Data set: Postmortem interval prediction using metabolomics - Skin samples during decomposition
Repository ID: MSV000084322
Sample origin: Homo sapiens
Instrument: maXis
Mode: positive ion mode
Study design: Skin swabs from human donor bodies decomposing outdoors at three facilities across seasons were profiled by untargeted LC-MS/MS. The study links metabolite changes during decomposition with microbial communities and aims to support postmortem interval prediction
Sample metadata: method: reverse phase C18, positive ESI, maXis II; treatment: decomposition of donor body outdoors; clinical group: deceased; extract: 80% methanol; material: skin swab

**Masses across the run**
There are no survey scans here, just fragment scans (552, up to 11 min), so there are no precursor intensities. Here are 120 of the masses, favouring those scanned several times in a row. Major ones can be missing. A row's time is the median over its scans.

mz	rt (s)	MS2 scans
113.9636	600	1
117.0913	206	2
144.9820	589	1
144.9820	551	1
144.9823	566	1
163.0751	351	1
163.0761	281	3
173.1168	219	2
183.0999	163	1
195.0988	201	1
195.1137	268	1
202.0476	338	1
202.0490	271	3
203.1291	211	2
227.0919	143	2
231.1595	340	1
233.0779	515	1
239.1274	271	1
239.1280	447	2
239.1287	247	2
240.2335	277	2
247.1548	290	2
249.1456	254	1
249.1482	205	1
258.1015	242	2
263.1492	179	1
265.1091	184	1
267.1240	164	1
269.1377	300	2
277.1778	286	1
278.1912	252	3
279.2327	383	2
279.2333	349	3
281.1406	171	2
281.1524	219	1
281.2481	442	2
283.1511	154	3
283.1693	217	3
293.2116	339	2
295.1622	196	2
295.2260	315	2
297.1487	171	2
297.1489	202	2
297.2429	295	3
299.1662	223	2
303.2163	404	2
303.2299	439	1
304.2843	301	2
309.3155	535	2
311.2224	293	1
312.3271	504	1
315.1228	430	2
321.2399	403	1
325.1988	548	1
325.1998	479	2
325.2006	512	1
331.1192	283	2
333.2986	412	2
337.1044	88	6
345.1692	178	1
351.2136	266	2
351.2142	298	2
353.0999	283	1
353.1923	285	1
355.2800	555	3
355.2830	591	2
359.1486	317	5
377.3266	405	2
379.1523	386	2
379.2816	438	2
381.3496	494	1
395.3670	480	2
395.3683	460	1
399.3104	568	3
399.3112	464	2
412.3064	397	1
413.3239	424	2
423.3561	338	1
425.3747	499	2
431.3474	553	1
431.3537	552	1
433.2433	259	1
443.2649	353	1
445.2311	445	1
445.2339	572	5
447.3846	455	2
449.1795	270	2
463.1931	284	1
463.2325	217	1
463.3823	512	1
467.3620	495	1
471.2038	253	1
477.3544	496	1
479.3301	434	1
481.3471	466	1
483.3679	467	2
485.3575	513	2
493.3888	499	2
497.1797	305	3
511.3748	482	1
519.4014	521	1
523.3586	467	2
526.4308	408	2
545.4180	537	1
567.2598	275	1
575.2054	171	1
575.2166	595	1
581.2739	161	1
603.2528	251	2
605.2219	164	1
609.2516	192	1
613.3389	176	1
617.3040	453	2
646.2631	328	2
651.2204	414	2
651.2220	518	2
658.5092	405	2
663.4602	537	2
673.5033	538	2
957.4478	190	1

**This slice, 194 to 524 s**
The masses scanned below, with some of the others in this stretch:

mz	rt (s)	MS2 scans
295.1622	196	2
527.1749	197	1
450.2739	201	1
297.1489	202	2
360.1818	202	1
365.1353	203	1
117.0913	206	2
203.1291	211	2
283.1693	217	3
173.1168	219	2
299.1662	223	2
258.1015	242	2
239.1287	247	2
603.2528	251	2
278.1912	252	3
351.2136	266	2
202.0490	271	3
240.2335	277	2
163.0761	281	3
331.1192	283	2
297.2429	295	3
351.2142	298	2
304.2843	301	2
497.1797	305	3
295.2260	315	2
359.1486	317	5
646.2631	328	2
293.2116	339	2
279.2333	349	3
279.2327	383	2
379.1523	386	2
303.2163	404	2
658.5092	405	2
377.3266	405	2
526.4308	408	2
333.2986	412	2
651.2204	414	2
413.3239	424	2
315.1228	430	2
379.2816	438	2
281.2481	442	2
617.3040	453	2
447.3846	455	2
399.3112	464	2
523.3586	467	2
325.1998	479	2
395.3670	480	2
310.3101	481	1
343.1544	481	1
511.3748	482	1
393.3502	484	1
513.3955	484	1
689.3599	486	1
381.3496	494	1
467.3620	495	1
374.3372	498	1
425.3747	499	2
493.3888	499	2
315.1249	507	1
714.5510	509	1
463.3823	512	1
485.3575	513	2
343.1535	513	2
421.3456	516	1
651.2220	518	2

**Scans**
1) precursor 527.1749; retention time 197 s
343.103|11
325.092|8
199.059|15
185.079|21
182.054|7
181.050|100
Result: Tentatively COc1cc(C(=O)OCC2OC(Oc3cc(OC)c(OC)c(OC)c3)C(O)C(O)C2O)cc(OC)c1O or a related isomer (C24H30O13, [M+H]+). (p = 0.53). Likely class: Tannins.
Ranked candidates for C24H30O13 [M+H]+: COc1cc(C(=O)OCC2OC(Oc3cc(OC)c(OC)c(OC)c3)C(O)C(O)C2O)cc(OC)c1O, p=0.12; COc1cc(OC)c(OC2OC(COC(=O)c3cc(OC)c(O)c(OC)c3)C(O)C(O)C2O)c(OC)c1 (in silico), p=0.04; not listed, p=0.84
Fragment ions: 181.050 = C9H9O4+; 199.059 = C9H11O5+; 325.092 = C15H17O8+; 343.103 = C15H19O9+

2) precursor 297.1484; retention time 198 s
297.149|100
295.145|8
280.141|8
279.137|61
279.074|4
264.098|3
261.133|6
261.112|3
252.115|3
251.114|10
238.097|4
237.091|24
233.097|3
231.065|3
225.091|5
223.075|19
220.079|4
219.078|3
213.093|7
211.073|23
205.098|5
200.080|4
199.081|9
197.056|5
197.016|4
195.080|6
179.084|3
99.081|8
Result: Likely formula C19H20O3 ([M+H]+, ion C19H21O3+). A better scan would help confirm this. (p = 0.76).
Fragment ions: 99.081 = C6H11O+; 179.084 = C14H11+; 195.080 = C14H11O+; 213.093 = C14H13O2+ (loss of C5H8O); 223.075 = C15H11O2+ (loss of C4H10O); 225.091 = C15H13O2+ (loss of C4H8O); 233.097 = C17H13O+; 237.091 = C16H13O2+ (loss of C3H8O); 279.137 = C19H19O2+ (loss of H2O)

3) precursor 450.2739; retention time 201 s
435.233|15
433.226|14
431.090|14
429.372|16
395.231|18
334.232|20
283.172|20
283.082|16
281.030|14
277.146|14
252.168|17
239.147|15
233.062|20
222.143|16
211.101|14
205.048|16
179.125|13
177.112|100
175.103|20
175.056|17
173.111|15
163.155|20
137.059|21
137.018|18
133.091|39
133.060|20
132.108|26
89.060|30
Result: By mass alone: 163.155 C6H19N4O+, 89.060 C4H9O2+.

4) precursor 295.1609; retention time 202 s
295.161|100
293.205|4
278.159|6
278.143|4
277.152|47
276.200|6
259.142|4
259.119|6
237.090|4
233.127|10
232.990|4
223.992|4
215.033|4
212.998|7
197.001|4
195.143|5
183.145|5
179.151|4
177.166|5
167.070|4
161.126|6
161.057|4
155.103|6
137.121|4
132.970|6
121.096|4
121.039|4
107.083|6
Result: Precursor loses H2O to 277.152. By mass alone: 121.096 C4H13N2O2+.

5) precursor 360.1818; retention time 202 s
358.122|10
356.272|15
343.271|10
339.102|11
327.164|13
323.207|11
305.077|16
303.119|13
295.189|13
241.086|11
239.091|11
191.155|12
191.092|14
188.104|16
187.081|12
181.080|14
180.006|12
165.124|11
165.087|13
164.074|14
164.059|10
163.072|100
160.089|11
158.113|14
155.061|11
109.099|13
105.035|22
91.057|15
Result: Best ion formula, uncertain: C20H26NO5+. A better scan would help confirm this. Some main peaks are unassigned, so the spectrum may be mixed.

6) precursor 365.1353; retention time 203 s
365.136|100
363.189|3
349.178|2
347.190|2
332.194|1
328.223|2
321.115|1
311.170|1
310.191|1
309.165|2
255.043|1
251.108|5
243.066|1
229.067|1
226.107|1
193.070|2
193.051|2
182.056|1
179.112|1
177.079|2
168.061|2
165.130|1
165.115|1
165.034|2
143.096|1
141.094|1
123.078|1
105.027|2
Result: Ion formula C20H22NaO5+; adduct and structure open. Another ion of the same compound would help confirm this.

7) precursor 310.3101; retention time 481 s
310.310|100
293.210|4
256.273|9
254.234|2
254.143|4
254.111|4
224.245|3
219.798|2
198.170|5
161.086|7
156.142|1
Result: Best ion formula, uncertain: C20H40NO+. A better scan would help confirm this.

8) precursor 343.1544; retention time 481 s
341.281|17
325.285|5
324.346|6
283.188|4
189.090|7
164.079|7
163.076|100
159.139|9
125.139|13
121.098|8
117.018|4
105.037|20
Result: Likely Di(propylene glycol) dibenzoate, CC(COCC(C)OC(=O)c1ccccc1)OC(=O)c1ccccc1 (C20H22O5, [M+H]+). (p = 0.83).
Ranked candidates for C20H22O5 [M+H]+: Di(propylene glycol) dibenzoate, CC(COCC(C)OC(=O)c1ccccc1)OC(=O)c1ccccc1, p=0.83; not listed, p=0.17
Fragment ions: 117.018 = C4H5O4+; 163.076 = C10H11O2+ from *CC(C)OC(=O)c1ccccc1; 189.090 = C12H13O2+

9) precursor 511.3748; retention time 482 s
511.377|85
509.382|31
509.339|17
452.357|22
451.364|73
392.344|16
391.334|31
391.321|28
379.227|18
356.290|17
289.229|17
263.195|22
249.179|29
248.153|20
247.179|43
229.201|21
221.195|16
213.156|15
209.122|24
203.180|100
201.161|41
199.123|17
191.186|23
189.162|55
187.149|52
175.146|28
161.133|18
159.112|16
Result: Ion formula C33H51O4+; adduct and structure open. A better scan would help confirm this. Some main peaks are unassigned, so the spectrum may be mixed.

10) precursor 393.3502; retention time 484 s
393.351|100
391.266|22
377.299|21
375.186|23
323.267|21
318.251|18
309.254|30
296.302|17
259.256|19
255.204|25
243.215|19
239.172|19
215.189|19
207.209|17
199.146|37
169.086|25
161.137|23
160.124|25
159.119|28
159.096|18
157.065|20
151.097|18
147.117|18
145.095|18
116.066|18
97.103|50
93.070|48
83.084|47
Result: Best ion formula, uncertain: C29H45+. A better scan would help confirm this. Some main peaks are unassigned, so the spectrum may be mixed.

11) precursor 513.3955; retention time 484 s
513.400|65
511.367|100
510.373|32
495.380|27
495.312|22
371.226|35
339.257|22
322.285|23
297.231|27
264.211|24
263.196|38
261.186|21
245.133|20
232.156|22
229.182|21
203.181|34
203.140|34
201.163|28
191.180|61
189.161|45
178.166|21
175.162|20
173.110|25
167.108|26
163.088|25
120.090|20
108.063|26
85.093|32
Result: Ion formula C33H53O4+; adduct and structure open. A better scan would help confirm this. Some main peaks are unassigned, so the spectrum may be mixed.

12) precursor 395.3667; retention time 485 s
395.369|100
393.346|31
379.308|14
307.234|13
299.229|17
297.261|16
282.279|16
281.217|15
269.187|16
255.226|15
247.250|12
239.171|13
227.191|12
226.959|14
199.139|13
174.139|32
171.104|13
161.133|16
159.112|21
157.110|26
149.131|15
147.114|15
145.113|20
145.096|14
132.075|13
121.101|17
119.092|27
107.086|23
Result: Best ion formula, uncertain: C29H47+. This spectrum alone may not be enough to confirm it. Some main peaks are unassigned, so the spectrum may be mixed.

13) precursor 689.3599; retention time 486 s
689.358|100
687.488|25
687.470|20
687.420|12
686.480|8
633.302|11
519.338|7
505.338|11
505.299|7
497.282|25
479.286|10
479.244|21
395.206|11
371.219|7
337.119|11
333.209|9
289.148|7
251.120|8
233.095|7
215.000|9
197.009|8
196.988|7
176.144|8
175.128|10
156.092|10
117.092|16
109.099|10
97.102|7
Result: Precursor loses C4H8 to 633.302. By mass alone: 97.102 C7H13+.

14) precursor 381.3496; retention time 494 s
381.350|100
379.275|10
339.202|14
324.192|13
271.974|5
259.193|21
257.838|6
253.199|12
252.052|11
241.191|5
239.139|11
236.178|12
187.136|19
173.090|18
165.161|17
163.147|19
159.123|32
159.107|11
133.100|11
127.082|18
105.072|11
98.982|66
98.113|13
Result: Best ion formula, uncertain: C28H45+. A better scan would help confirm this. Some main peaks are unassigned, so the spectrum may be mixed.

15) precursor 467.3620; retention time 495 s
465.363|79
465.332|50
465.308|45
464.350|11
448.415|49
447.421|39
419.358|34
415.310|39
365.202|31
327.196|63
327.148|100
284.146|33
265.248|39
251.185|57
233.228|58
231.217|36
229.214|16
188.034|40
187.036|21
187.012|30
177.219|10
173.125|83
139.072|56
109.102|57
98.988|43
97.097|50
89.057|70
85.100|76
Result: Precursor loses CH4S to 419.358. By mass alone: 109.102 C8H13+, 85.100 C6H13+.

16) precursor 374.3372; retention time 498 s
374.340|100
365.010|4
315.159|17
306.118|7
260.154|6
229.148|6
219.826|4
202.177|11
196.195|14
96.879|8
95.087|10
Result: Best ion formula, uncertain: C25H44NO+. A better scan would help confirm this.

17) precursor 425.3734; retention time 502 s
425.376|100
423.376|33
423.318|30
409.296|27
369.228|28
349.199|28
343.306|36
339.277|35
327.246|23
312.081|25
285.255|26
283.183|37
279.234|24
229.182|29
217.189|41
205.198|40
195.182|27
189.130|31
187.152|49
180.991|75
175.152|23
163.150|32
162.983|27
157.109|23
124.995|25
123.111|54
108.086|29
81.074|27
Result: Best ion formula, uncertain: C30H49O+. A better scan would help confirm this. Some main peaks are unassigned, so the spectrum may be mixed.

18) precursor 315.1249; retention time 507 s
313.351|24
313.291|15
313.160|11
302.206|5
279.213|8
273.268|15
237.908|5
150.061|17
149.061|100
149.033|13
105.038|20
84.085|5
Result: Ion formula C18H19O5+; adduct and structure open. A better scan would help confirm this. Some main peaks are unassigned, so the spectrum may be mixed.

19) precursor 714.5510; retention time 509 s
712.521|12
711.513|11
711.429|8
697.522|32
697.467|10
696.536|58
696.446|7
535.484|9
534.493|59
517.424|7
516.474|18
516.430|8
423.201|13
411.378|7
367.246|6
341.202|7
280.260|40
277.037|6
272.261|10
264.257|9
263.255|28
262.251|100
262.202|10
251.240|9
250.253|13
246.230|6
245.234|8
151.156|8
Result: Probably HexCer 34:2;O3, C40H75NO9, as [M+H]+. (p = 0.74).
Fragment ions: 250.253 = C17H32N+; 251.240 = C17H31O+; 262.202 = C13H28NO4+; 262.251 = C18H32N+; 272.261 = C16H34NO2+; 516.430 = C29H58NO6+; 516.474 = C34H62NO2+; 534.493 = C34H64NO3+; 535.484 = C38H63O+; 696.536 = C40H74NO8+ (loss of H2O); 697.522 = C40H73O9+ (loss of NH3)

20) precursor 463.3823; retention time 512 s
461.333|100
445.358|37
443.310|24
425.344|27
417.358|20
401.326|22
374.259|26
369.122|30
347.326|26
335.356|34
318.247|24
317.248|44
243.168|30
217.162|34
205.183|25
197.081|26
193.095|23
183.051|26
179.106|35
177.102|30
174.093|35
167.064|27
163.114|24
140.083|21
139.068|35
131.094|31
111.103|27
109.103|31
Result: Best ion formula, uncertain: C29H51O4+. A better scan would help confirm this. Some main peaks are unassigned, so the spectrum may be mixed.

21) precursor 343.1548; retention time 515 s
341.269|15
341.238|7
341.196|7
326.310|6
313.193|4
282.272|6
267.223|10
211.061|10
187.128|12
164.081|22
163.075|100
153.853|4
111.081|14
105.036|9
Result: Likely Di(propylene glycol) dibenzoate, CC(COCC(C)OC(=O)c1ccccc1)OC(=O)c1ccccc1 or a close isomer (C20H22O5, [M+H]+). (p = 0.72). Likely class: Benzene and substituted derivatives. A better scan would help confirm this.
Ranked candidates for C20H22O5 [M+H]+: Di(propylene glycol) dibenzoate, CC(COCC(C)OC(=O)c1ccccc1)OC(=O)c1ccccc1, p=0.31; 2-(2-benzoyloxypropoxy)propyl benzoate, CC(COC(=O)c1ccccc1)OCC(C)OC(=O)c1ccccc1, p=0.09; 3-(3-benzoyloxypropoxy)propyl benzoate, O=C(OCCCOCCCOC(=O)c1ccccc1)c1ccccc1, p=0.04; 2-(1-benzoyloxypropan-2-yloxy)propyl benzoate, CC(COC(=O)c1ccccc1)OC(C)COC(=O)c1ccccc1, p=0.03; not listed, p=0.53
Fragment ions: 111.081 = C7H11O+; 163.075 = C10H11O2+; 211.061 = C10H11O5+

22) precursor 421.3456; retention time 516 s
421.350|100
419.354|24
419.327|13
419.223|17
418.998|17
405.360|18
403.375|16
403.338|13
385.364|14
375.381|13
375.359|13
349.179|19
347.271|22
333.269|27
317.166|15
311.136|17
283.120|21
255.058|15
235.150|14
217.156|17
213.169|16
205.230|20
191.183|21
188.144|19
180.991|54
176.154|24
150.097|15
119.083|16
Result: Best ion formula, uncertain: C30H45O+. A better scan would help confirm this. Some main peaks are unassigned, so the spectrum may be mixed.

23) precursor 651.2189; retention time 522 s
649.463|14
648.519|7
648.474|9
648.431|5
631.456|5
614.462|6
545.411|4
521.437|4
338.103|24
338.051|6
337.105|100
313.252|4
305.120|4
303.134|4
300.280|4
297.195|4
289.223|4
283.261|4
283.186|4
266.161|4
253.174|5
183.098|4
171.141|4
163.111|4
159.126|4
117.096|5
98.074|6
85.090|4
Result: Ion formula C36H36NaO10+; adduct and structure open. A better scan would help confirm this. (p = 0.95)

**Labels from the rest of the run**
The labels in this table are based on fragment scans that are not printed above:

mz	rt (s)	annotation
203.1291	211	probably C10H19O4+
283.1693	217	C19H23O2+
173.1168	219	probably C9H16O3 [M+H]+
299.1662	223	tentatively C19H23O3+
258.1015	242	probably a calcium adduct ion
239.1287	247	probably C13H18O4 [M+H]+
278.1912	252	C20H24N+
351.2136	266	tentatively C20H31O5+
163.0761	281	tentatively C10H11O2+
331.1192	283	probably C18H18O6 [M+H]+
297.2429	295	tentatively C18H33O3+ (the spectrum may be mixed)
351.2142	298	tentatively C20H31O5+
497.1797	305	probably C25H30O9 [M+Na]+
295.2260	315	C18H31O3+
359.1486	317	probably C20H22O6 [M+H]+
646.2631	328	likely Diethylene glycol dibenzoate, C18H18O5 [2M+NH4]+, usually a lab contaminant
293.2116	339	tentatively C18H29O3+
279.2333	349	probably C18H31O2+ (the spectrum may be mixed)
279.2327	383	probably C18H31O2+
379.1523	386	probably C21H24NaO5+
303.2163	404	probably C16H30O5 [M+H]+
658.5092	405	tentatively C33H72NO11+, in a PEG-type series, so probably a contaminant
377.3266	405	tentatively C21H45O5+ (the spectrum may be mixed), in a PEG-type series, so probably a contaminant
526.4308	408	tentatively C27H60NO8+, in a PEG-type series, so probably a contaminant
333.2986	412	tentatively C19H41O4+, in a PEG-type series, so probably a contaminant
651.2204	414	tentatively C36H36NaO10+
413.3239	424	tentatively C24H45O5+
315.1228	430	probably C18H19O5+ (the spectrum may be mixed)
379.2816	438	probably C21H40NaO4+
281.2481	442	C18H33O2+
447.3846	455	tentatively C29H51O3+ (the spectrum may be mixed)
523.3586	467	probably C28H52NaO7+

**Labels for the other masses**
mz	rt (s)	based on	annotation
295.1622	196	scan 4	unknown
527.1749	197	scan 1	tentatively COc1cc(C(=O)OCC2OC(Oc3cc(OC)c(OC)c(OC)c3)C(O)C(O)C2O)cc(OC)c1O or an isomer, C24H30O13 [M+H]+
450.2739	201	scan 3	unknown
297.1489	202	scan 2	probably C19H20O3 [M+H]+
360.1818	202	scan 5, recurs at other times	tentatively C20H26NO5+ (the spectrum may be mixed) (perhaps background, or a peak's tail)
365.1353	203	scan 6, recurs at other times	probably C20H22NaO5+ (perhaps background, or a peak's tail)
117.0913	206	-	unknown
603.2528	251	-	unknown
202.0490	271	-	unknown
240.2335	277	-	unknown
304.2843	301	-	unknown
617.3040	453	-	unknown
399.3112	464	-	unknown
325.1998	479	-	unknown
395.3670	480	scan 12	tentatively C29H47+ (the spectrum may be mixed)
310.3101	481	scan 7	tentatively C20H40NO+
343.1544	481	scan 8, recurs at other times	likely Di(propylene glycol) dibenzoate, C20H22O5 [M+H]+, usually a lab contaminant (perhaps background, or a peak's tail)
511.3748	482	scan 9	probably C33H51O4+ (the spectrum may be mixed)
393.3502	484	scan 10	tentatively C29H45+ (the spectrum may be mixed)
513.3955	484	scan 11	probably C33H53O4+ (the spectrum may be mixed)
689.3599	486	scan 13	unknown
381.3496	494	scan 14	tentatively C28H45+ (the spectrum may be mixed)
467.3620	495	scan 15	unknown
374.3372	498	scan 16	tentatively C25H44NO+
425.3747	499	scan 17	tentatively C30H49O+ (the spectrum may be mixed)
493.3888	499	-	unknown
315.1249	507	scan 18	probably C18H19O5+ (the spectrum may be mixed)
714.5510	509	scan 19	likely HexCer 34:2;O3, C40H75NO9 [M+H]+
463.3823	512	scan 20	tentatively C29H51O4+ (the spectrum may be mixed)
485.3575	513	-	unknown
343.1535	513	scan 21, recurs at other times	likely Di(propylene glycol) dibenzoate or an isomer, C20H22O5 [M+H]+, usually a lab contaminant (perhaps background, or a peak's tail)
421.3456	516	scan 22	tentatively C30H45O+ (the spectrum may be mixed)
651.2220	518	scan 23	probably C36H36NaO10+